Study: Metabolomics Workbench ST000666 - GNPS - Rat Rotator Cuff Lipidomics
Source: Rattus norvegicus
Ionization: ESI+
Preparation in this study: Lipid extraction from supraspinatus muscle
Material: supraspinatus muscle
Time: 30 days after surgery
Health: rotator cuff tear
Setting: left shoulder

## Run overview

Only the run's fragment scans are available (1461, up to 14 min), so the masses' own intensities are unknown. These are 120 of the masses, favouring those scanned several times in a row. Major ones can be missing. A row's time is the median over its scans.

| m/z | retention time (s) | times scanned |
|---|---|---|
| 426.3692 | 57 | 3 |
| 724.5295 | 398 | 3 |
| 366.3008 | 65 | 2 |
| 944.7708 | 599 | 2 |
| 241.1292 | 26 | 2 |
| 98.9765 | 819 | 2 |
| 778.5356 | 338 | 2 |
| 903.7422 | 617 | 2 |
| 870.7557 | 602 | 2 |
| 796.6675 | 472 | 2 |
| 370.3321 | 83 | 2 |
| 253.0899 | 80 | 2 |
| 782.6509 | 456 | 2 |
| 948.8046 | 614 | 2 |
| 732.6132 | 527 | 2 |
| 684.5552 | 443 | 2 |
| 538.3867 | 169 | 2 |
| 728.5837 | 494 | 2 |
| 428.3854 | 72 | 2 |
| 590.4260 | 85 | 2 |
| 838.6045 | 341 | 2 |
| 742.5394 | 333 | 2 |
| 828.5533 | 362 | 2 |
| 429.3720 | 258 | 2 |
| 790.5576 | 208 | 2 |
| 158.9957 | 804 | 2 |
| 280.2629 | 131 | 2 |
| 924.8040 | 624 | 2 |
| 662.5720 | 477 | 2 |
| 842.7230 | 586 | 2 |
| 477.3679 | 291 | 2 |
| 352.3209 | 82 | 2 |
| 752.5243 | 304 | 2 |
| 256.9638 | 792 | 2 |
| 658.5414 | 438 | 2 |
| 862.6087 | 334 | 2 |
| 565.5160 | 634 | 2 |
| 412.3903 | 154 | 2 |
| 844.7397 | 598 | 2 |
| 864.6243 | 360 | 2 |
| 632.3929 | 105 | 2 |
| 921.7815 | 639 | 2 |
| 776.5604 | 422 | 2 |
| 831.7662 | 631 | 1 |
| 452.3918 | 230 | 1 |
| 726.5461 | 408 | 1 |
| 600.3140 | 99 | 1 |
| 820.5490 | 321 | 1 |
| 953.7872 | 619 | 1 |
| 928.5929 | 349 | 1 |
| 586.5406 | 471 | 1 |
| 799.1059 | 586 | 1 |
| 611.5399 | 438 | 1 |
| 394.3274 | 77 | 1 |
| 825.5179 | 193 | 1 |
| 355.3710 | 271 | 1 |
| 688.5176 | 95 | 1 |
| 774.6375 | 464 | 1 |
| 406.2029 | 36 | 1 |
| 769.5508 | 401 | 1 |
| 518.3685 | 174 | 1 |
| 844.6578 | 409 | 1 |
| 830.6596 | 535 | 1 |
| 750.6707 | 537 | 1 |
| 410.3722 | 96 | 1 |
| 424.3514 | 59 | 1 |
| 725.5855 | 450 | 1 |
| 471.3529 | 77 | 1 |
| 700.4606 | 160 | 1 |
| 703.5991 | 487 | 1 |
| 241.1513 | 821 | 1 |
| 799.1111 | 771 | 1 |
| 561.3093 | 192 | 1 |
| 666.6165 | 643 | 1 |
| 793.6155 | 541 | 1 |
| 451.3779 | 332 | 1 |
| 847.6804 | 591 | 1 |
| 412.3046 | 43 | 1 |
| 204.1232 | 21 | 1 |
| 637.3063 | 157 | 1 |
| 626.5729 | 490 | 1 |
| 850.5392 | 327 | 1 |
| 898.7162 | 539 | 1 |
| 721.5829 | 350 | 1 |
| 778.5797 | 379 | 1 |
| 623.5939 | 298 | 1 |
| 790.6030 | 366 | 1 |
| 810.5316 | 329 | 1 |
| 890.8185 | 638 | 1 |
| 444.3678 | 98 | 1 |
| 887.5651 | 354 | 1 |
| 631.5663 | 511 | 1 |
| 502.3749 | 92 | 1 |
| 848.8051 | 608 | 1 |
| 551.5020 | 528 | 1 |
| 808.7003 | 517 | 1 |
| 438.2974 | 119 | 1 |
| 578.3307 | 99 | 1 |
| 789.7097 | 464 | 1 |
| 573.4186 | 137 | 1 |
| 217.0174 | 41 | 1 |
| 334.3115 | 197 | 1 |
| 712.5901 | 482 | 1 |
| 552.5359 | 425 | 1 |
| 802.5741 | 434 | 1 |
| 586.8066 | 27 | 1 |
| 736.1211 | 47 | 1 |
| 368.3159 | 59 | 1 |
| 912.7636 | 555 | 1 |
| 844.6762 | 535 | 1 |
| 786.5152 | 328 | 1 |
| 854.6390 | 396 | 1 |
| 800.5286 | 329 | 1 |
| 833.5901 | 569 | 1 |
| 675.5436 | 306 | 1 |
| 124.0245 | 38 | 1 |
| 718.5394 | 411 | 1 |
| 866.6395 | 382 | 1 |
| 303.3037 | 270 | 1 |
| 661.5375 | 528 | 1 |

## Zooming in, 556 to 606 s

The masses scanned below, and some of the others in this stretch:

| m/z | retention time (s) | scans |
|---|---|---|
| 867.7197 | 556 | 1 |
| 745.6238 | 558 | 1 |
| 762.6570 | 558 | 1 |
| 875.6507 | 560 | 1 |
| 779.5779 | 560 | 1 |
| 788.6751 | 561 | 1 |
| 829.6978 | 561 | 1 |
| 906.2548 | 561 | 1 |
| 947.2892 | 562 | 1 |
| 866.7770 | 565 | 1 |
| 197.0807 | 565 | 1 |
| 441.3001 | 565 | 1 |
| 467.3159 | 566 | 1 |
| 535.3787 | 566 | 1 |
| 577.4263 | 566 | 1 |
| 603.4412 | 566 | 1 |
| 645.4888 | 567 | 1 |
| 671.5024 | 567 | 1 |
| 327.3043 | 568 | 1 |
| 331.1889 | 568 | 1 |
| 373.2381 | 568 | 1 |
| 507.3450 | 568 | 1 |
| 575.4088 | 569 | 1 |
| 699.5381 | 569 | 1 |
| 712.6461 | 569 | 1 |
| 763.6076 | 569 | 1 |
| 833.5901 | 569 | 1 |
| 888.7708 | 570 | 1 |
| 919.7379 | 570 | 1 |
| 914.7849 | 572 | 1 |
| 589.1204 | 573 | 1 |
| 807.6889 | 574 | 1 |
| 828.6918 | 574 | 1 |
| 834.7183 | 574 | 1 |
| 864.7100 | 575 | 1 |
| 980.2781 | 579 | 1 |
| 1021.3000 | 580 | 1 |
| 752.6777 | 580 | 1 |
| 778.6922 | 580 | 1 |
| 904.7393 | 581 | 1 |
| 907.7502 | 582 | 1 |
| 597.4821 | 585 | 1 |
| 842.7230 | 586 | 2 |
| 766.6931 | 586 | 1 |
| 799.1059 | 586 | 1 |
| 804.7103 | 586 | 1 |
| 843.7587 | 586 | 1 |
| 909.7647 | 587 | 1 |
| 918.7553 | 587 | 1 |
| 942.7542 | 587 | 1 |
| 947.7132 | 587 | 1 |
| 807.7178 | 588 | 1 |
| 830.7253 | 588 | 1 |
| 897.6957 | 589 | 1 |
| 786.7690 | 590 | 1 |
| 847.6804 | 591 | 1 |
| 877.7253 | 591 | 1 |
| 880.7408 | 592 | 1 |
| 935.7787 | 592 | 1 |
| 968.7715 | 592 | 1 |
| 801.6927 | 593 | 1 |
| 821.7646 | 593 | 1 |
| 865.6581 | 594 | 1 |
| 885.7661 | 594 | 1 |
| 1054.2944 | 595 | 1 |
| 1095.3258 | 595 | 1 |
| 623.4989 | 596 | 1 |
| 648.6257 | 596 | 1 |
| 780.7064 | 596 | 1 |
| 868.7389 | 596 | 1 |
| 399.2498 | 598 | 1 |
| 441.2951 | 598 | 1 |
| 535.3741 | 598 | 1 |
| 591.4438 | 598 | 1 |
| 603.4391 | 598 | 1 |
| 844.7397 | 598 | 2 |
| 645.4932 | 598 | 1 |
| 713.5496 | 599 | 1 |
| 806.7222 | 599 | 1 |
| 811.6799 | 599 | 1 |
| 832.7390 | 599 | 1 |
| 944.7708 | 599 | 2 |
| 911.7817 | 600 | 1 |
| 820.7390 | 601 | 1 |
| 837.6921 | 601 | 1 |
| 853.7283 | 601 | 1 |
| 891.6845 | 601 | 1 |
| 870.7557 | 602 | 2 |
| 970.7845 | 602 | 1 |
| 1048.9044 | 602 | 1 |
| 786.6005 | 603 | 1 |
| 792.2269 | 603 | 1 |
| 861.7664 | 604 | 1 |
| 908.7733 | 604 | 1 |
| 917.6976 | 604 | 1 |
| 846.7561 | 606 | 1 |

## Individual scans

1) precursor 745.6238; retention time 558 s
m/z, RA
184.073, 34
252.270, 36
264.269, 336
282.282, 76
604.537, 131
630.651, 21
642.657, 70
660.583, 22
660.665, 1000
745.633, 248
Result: Tentative composition C42H86N2O6P+.

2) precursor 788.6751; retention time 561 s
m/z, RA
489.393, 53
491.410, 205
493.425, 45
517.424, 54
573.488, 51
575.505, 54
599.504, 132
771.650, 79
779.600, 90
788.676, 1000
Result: triacylglycerol; TG 46:4; C49H86O6; [M+NH4]+.
Peak assignments: m/z 489.393 C31H53O4+; m/z 491.410 C31H55O4+; m/z 493.425 C31H57O4+; m/z 517.424 C33H57O4+; m/z 573.488 C37H65O4+; m/z 575.505 C37H67O4+; m/z 599.504 C39H67O4+; m/z 771.650 C49H87O6+ (loss of NH3); m/z 788.676 C49H90NO6+ (precursor)

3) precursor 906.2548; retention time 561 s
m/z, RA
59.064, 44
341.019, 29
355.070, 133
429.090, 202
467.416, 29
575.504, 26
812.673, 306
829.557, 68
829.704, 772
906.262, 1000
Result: Reads as siloxane background ion. Estimated probability 0.95.

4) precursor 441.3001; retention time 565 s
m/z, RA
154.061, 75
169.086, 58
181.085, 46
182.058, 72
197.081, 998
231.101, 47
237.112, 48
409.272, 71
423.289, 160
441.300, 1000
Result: Tentative composition C28H41O4+. Estimated probability 0.53.
Peak assignments: m/z 169.086 C9H13O3+; m/z 181.085 C10H13O3+; m/z 197.081 C10H13O4+; m/z 231.101 C14H15O3+; m/z 237.112 C13H17O4+; m/z 409.272 C27H37O3+ (loss of CH4O); m/z 423.289 C28H39O3+ (loss of H2O); m/z 441.300 C28H41O4+ (precursor)
Ranked candidates for C28H40O4 [M+H]+: CCCCCC=CCC=CCC=CCC=CCCCC1=C(C)C(=O)C(OC)=C(OC)C1=O (30%); none of these (70%)

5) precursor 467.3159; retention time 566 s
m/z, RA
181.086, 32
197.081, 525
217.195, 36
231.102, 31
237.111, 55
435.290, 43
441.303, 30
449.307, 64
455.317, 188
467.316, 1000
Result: Level 4: C30H43O4+.
Peak assignments: m/z 181.086 C10H13O3+; m/z 197.081 C10H13O4+; m/z 217.195 C16H25+; m/z 231.102 C14H15O3+; m/z 237.111 C13H17O4+; m/z 435.290 C29H39O3+ (loss of CH4O); m/z 441.303 C28H41O4+ (loss of C2H2); m/z 449.307 C30H41O3+ (loss of H2O); m/z 467.316 C30H43O4+ (precursor)

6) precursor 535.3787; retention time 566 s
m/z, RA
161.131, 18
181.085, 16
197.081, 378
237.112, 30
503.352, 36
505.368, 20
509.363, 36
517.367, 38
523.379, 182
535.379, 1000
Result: Candidate ion formulas, none certain: C35H51O4+, score 0.88. Under C35H51O4+: assigned ions: 517.367 C35H49O3+, 509.363 C33H49O4+, 505.368 C34H49O3+, 503.352 C34H47O3+, 237.112 C13H17O4+, 197.081 C10H13O4+, 181.085 C10H13O3+. Mass differences fit H2O to 517.367.

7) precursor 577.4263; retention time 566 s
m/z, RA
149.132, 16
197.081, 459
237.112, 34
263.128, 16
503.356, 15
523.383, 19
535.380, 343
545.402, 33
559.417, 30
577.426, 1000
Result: Level 4: C38H57O4+.
Peak assignments: m/z 197.081 C10H13O4+; m/z 237.112 C13H17O4+; m/z 535.380 C35H51O4+ (loss of C3H6); m/z 545.402 C37H53O3+ (loss of CH4O); m/z 559.417 C38H55O3+ (loss of H2O); m/z 577.426 C38H57O4+ (precursor)

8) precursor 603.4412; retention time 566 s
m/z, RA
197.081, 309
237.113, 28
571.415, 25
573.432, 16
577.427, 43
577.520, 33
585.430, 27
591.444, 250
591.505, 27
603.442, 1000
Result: Candidate ion formulas, none certain: C40H59O4+, score 0.84. The first would be C40H58O4 as [M+H]+. Under C40H59O4+: assigned product ions: 585.430 C40H57O3+, 577.427 C38H57O4+, 573.432 C39H57O3+, 571.415 C39H55O3+, 237.113 C13H17O4+, 197.081 C10H13O4+.

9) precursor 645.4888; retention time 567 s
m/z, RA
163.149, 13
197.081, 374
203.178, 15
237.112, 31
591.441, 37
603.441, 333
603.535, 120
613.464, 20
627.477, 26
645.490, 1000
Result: Tentative composition C43H65O4+. Estimated probability 0.65. Likely class: Prenol lipids.
Peak assignments: m/z 197.081 C10H13O4+; m/z 237.112 C13H17O4+; m/z 591.441 C39H59O4+ (loss of C4H6); m/z 603.441 C40H59O4+ (loss of C3H6); m/z 613.464 C42H61O3+ (loss of CH4O); m/z 627.477 C43H63O3+ (loss of H2O); m/z 645.490 C43H65O4+ (precursor)

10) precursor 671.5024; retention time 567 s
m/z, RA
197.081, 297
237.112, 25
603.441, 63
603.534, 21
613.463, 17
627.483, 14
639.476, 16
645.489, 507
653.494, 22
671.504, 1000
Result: Candidate ion formulas, none certain: C45H67O4+, score 0.77. The first would be C45H66O4 as [M+H]+. Under C45H67O4+: assigned ions: 653.494 C45H65O3+, 645.489 C43H65O4+, 603.441 C40H59O4+, 237.112 C13H17O4+, 197.081 C10H13O4+. Mass differences fit C5H8 to 603.441.

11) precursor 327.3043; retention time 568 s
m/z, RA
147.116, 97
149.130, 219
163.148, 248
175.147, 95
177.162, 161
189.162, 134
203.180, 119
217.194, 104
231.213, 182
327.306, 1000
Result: Tentative composition C24H39+.

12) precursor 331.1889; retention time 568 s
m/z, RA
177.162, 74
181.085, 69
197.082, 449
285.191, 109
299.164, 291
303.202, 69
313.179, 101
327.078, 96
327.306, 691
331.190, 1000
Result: Tentative composition C20H27O4+. This scan alone may not settle the call.

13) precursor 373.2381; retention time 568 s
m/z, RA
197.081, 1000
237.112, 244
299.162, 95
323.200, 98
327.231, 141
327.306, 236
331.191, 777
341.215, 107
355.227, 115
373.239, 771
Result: Ion formula C23H33O4+; adduct and structure open. Estimated probability 0.94.
Peak assignments: m/z 197.081 C10H13O4+; m/z 237.112 C13H17O4+; m/z 323.200 C22H27O2+; m/z 327.231 C22H31O2+ (loss of CH2O2); m/z 331.191 C20H27O4+ (loss of C3H6); m/z 355.227 C23H31O3+ (loss of H2O); m/z 373.239 C23H33O4+ (precursor)

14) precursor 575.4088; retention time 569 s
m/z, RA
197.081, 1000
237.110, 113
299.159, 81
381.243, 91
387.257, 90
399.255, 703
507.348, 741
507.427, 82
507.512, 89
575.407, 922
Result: Mass differences fit C5H8 to 507.348.

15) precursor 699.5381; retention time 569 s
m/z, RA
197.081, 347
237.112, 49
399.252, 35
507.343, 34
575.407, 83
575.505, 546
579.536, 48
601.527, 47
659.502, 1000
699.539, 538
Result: Reads as inorganic or metal-containing ion. This scan alone may not settle the call. Estimated probability 0.66.

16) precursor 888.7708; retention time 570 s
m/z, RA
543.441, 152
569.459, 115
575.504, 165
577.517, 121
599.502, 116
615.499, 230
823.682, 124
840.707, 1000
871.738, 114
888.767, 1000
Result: Tentative composition C55H102NO7+. Estimated probability 0.86.
Peak assignments: m/z 543.441 C35H59O4+; m/z 575.504 C37H67O4+; m/z 577.517 C37H69O4+; m/z 599.502 C39H67O4+; m/z 615.499 C39H67O5+; m/z 840.707 C53H94NO6+; m/z 871.738 C55H99O7+ (loss of NH3); m/z 888.767 C55H102NO7+ (precursor)

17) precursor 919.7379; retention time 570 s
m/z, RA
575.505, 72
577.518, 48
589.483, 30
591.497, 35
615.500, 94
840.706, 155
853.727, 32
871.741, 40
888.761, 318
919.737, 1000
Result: Tentative composition C57H100NaO7+. This ion alone may not settle the call.

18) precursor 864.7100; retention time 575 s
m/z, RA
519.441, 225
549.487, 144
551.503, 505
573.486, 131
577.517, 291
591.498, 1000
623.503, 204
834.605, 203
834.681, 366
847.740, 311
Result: [M+NH4]+ of TG 52:8, C55H90O6 (rule-based lipid annotation).
Peak assignments: m/z 519.441 C33H59O4+; m/z 549.487 C35H65O4+; m/z 551.503 C35H67O4+; m/z 573.486 C37H65O4+; m/z 577.517 C37H69O4+; m/z 591.498 C37H67O5+; m/z 623.503 C41H67O4+

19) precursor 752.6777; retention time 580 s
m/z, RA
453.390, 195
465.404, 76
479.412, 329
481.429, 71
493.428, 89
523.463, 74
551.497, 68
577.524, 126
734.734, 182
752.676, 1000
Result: Ion formula C46H90NO6+; adduct and structure open.

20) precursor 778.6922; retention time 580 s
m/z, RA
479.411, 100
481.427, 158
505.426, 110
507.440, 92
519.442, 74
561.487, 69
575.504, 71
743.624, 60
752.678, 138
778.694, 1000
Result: Ion formula C48H92NO6+; adduct and structure open. Estimated probability 1.00. Likely class: Glycerolipids.
Peak assignments: m/z 479.411 C30H55O4+; m/z 481.427 C30H57O4+; m/z 505.426 C32H57O4+; m/z 507.440 C32H59O4+; m/z 519.442 C33H59O4+; m/z 561.487 C36H65O4+; m/z 575.504 C37H67O4+; m/z 752.678 C46H90NO6+ (loss of C2H2); m/z 778.694 C48H92NO6+ (precursor)

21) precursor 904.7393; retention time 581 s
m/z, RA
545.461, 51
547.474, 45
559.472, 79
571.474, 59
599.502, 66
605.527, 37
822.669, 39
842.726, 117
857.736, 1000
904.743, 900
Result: Tentative composition C58H98NO6+.

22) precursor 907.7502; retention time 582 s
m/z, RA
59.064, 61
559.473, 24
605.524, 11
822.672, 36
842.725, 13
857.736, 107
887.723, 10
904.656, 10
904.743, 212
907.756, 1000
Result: Tentative composition C57H99N2O6+. This ion alone may not settle the call.

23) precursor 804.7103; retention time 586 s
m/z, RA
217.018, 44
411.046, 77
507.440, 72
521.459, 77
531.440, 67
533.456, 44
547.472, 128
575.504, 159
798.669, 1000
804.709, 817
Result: Tentative composition C50H94NO6+.

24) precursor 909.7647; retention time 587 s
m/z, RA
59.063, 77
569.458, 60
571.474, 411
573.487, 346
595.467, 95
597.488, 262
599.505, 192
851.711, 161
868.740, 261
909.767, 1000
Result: Tentative composition C57H101N2O6+. This ion alone may not settle the call. Estimated probability 0.73.
Peak assignments: m/z 569.458 C37H61O4+; m/z 571.474 C37H63O4+; m/z 595.467 C34H63N2O6+; m/z 597.488 C39H65O4+; m/z 599.505 C39H67O4+; m/z 851.711 C55H95O6+ (loss of C2H6N2); m/z 868.740 C55H98NO6+ (loss of C2H3N); m/z 909.767 C57H101N2O6+ (precursor)

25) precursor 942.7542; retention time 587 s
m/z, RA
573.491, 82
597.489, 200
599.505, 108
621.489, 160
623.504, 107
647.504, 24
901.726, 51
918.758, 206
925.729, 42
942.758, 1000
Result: Ion formula C61H100NO6+; adduct and structure open. Estimated probability 0.97. Likely class: Glycerolipids.
Peak assignments: m/z 597.489 C39H65O4+; m/z 599.505 C39H67O4+; m/z 621.489 C41H65O4+; m/z 623.504 C41H67O4+; m/z 647.504 C43H67O4+; m/z 901.726 C59H97O6+ (loss of C2H3N); m/z 925.729 C61H97O6+ (loss of NH3); m/z 942.758 C61H100NO6+ (precursor)

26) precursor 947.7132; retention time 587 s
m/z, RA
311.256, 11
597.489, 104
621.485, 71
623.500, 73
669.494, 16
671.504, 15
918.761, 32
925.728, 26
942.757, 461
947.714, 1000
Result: Tentative composition C61H96NaO6+.

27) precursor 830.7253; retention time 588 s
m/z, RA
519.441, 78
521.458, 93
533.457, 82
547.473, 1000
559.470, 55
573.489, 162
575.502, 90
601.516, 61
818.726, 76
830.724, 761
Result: Likely formula C52H92O6 ([M+NH4]+, ion C52H96NO6+). Estimated probability 0.95. Likely class: Glycerolipids.
Peak assignments: m/z 519.441 C33H59O4+; m/z 521.458 C33H61O4+; m/z 533.457 C34H61O4+; m/z 547.473 C35H63O4+; m/z 559.470 C36H63O4+; m/z 573.489 C37H65O4+; m/z 575.502 C37H67O4+; m/z 830.724 C52H96NO6+ (precursor)

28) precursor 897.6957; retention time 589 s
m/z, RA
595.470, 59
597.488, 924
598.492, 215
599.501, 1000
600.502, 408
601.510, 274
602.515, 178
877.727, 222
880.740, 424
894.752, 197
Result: Tentative composition C57H94NaO6+.
Peak assignments: m/z 599.501 C37H68NaO4+

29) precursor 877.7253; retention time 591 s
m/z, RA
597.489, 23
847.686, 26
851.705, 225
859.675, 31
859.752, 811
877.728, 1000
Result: Ion formula C57H97O6+; adduct and structure open. This scan alone may not settle the call.

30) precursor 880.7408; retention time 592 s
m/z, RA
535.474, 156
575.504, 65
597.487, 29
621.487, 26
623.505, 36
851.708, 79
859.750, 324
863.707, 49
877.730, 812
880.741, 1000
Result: Ion formula C56H98NO6+; adduct and structure open.

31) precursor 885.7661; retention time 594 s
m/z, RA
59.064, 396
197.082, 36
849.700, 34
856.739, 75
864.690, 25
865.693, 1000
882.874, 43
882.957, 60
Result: Ion formula C55H101N2O6+; adduct and structure open. This ion alone may not settle the call.

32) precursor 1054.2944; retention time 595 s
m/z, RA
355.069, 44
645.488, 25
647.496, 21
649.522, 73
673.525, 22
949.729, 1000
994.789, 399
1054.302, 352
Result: Reads as siloxane background ion. This scan alone may not settle the call. Estimated probability 0.93.

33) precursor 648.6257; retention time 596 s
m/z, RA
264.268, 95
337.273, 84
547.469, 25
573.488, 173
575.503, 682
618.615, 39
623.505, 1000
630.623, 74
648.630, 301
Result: Tentative composition C42H82NO3+. This scan alone may not settle the call. Some main peaks are unassigned, so the spectrum may be mixed.

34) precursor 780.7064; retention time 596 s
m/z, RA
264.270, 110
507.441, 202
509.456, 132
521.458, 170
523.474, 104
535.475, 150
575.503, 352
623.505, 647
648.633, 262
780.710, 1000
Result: Ion formula C48H94NO6+; adduct and structure open. Estimated probability 0.95. Likely class: Glycerolipids.
Peak assignments: m/z 264.270 C18H34N+; m/z 507.441 C32H59O4+; m/z 509.456 C32H61O4+; m/z 521.458 C33H61O4+; m/z 523.474 C33H63O4+; m/z 535.475 C34H63O4+; m/z 648.633 C42H82NO3+; m/z 780.710 C48H94NO6+ (precursor)

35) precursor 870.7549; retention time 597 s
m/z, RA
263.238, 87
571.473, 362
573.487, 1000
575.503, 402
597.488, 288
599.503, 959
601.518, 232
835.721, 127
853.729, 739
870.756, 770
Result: [M+NH4]+ of TG 52:5, C55H96O6 (rule-based lipid annotation).
Peak assignments: m/z 263.238 C18H31O+; m/z 571.473 C37H63O4+; m/z 573.487 C37H65O4+; m/z 575.503 C37H67O4+; m/z 597.488 C39H65O4+; m/z 599.503 C39H67O4+; m/z 601.518 C39H69O4+; m/z 835.721 C55H95O5+ (loss of H2O + NH3); m/z 853.729 C55H97O6+ (loss of NH3); m/z 870.756 C55H100NO6+ (precursor)

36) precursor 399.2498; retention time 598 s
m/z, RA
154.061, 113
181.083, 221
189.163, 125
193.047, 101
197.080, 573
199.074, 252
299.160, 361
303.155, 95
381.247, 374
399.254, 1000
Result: By mass alone: 154.061 C6H8N3O2+.

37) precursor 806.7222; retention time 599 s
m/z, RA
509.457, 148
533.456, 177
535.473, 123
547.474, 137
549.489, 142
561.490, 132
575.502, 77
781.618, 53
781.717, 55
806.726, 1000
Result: Ion formula C50H96NO6+; adduct and structure open. Estimated probability 1.00. Likely class: Glycerolipids.
Peak assignments: m/z 509.457 C32H61O4+; m/z 533.456 C34H61O4+; m/z 535.473 C34H63O4+; m/z 547.474 C35H63O4+; m/z 549.489 C35H65O4+; m/z 561.490 C36H65O4+; m/z 575.502 C37H67O4+; m/z 806.726 C50H96NO6+ (precursor)

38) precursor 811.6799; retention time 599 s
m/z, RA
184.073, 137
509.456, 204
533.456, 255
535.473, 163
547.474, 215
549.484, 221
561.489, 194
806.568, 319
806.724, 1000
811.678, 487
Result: Ion formula C50H92NaO6+; adduct and structure open. Estimated probability 0.98. Likely class: Glycerolipids. This ion alone may not settle the call.
Peak assignments: m/z 535.473 C34H63O4+; m/z 547.474 C35H63O4+; m/z 549.484 C33H66NaO4+; m/z 811.678 C50H92NaO6+ (precursor)

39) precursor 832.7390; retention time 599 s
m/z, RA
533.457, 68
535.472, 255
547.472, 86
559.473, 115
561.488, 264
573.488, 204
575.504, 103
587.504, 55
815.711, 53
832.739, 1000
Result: [M+NH4]+ of TG 49:3, C52H94O6 (rule-based lipid annotation).
Peak assignments: m/z 533.457 C34H61O4+; m/z 535.472 C34H63O4+; m/z 547.472 C35H63O4+; m/z 559.473 C36H63O4+; m/z 561.488 C36H65O4+; m/z 573.488 C37H65O4+; m/z 575.504 C37H67O4+; m/z 587.504 C38H67O4+; m/z 815.711 C52H95O6+ (loss of NH3); m/z 832.739 C52H98NO6+ (precursor)

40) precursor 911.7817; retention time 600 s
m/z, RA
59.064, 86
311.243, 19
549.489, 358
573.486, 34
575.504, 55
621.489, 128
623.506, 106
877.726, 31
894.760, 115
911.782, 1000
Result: Ion formula C57H103N2O6+; adduct and structure open. This ion alone may not settle the call. Estimated probability 0.97.
Peak assignments: m/z 549.489 C35H65O4+; m/z 575.504 C37H67O4+; m/z 623.506 C41H67O4+; m/z 894.760 C57H100NO6+ (loss of NH3); m/z 911.782 C57H103N2O6+ (precursor)

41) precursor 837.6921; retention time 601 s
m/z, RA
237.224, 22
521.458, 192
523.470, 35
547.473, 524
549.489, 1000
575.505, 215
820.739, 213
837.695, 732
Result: Comes out with scan 39, and together they fit one molecule, C52H94O6, as [M+NH4]+ there and [M+Na]+ here. The ion is then C52H94NaO6+.
Peak assignments: m/z 521.458 C33H61O4+; m/z 837.695 C52H94NaO6+ (precursor)

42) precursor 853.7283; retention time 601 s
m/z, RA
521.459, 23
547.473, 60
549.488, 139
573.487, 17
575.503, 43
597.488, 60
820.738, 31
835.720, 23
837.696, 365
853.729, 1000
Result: Elutes with scan 35, and the two masses fit one molecule, C55H96O6, as [M+NH4]+ there and [M+H]+ here. The ion is then C55H97O6+.
Peak assignments: m/z 521.459 C33H61O4+; m/z 547.473 C35H63O4+; m/z 549.488 C35H65O4+; m/z 573.487 C37H65O4+; m/z 575.503 C37H67O4+; m/z 597.488 C39H65O4+; m/z 835.720 C55H95O5+ (loss of H2O); m/z 837.696 C54H93O6+ (loss of CH4); m/z 853.729 C55H97O6+ (precursor)

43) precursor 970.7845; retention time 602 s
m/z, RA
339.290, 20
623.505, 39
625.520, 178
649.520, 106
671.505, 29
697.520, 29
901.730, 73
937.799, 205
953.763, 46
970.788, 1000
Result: Level 3: TG 60:11 | C63H100O6 | [M+NH4]+. Sum composition; the individual chains are not resolved.
Peak assignments: m/z 339.290 C21H39O3+; m/z 623.505 C41H67O4+; m/z 625.520 C41H69O4+; m/z 649.520 C43H69O4+; m/z 671.505 C45H67O4+; m/z 697.520 C47H69O4+; m/z 901.730 C59H97O6+ (loss of C4H7N); m/z 953.763 C63H101O6+ (loss of NH3); m/z 970.788 C63H104NO6+ (precursor)

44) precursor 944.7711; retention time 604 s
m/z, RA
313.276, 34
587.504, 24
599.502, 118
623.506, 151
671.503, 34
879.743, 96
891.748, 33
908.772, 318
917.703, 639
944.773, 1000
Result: Ion formula C59H103NNaO6+; adduct and structure open. This ion alone may not settle the call. Estimated probability 0.95.
Peak assignments: m/z 313.276 C19H37O3+; m/z 623.506 C41H67O4+; m/z 671.503 C43H68NaO4+; m/z 891.748 C58H99O6+ (loss of CH4NNa); m/z 944.773 C59H103NNaO6+ (precursor)

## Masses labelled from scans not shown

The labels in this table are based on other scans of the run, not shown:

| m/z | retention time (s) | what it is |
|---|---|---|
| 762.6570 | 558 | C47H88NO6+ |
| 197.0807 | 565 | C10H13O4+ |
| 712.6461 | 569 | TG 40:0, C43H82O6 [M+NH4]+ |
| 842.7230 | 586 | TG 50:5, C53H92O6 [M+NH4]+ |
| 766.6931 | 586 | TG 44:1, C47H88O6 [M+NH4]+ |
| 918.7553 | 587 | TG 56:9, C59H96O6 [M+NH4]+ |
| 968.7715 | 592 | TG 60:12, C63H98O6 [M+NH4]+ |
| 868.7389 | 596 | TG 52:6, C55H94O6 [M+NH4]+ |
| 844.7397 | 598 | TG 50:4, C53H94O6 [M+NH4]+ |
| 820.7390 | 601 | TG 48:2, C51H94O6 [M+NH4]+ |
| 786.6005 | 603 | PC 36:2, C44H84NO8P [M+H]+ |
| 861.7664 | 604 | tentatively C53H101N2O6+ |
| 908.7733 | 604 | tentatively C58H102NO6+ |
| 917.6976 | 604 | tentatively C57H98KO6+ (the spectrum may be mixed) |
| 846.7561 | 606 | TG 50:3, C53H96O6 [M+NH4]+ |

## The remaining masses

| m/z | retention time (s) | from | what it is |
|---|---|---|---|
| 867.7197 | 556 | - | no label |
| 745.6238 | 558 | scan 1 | tentatively C42H86N2O6P+ |
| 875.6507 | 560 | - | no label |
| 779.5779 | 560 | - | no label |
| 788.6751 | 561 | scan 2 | TG 46:4, C49H86O6 [M+NH4]+ |
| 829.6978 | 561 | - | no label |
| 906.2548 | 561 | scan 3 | probably a siloxane background ion |
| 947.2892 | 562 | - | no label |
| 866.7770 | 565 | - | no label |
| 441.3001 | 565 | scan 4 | tentatively C28H41O4+ |
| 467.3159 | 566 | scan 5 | C30H43O4+ |
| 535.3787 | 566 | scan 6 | no label |
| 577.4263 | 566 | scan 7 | C38H57O4+ |
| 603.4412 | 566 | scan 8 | no label |
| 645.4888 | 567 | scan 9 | tentatively C43H65O4+ |
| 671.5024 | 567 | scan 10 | no label |
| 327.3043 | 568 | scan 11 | tentatively C24H39+ |
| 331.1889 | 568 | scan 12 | tentatively C20H27O4+ |
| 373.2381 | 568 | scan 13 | C23H33O4+ |
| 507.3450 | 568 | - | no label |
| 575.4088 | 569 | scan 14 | no label |
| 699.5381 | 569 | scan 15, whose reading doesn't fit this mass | no label |
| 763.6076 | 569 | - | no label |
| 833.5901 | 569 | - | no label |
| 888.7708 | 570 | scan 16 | tentatively C55H102NO7+ |
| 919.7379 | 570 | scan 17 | tentatively C57H100NaO7+ |
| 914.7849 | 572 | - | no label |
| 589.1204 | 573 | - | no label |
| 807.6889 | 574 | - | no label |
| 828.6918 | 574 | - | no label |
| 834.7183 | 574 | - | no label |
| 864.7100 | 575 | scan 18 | TG 52:8, C55H90O6 [M+NH4]+ |
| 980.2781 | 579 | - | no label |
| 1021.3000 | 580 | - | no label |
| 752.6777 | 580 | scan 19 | probably C46H90NO6+ |
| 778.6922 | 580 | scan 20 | C48H92NO6+ |
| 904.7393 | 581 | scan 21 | tentatively C58H98NO6+ |
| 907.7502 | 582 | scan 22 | tentatively C57H99N2O6+ |
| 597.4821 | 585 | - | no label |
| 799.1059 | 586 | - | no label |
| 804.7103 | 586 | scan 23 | tentatively C50H94NO6+ |
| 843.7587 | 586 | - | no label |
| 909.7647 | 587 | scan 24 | tentatively C57H101N2O6+ |
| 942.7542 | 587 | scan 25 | C61H100NO6+ |
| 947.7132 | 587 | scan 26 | tentatively C61H96NaO6+ |
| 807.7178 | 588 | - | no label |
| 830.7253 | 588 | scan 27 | probably C52H92O6 [M+NH4]+ |
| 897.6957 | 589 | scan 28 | tentatively C57H94NaO6+ |
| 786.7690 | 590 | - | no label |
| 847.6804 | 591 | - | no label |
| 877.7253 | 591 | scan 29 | probably C57H97O6+ |
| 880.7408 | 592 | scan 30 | probably C56H98NO6+ |
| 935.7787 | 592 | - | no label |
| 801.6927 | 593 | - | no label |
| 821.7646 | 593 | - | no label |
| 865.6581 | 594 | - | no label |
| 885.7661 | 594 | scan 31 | probably C55H101N2O6+ |
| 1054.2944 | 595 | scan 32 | probably a siloxane background ion |
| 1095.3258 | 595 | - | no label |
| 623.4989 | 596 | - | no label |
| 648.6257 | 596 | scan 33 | tentatively C42H82NO3+ (the spectrum may be mixed) |
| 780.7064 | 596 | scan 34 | C48H94NO6+ |
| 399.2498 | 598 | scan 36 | no label |
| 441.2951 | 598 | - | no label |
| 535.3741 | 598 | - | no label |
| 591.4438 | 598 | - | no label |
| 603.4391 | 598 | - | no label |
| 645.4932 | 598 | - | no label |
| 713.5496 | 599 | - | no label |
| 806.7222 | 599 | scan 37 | C50H96NO6+ |
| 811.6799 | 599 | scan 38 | probably C50H92NaO6+ |
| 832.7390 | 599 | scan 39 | TG 49:3, C52H94O6 [M+NH4]+ |
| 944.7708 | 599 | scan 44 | probably C59H103NNaO6+ |
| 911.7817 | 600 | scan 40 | probably C57H103N2O6+ |
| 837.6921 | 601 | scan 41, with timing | probably [M+Na]+ of the molecule that gives 832.7390 (TG 49:3) |
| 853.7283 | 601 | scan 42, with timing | probably [M+H]+ of the molecule that gives 870.7557 (TG 52:5) |
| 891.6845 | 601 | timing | probably [M+K]+ of the molecule that gives 870.7557 (TG 52:5) |
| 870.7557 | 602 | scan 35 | TG 52:5, C55H96O6 [M+NH4]+ |
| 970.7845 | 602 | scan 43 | TG 60:11, C63H100O6 [M+NH4]+ |
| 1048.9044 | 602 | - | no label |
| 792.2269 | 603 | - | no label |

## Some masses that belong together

- At 599 s, 2 masses probably come from one molecule, TG 49:3 (C52H94O6): 832.7390 [M+NH4]+ and 837.6921 [M+Na]+.
- At 602 s, 3 masses probably come from one molecule, TG 52:5 (C55H96O6): 870.7557 [M+NH4]+, 853.7283 [M+H]+ and 891.6845 [M+K]+.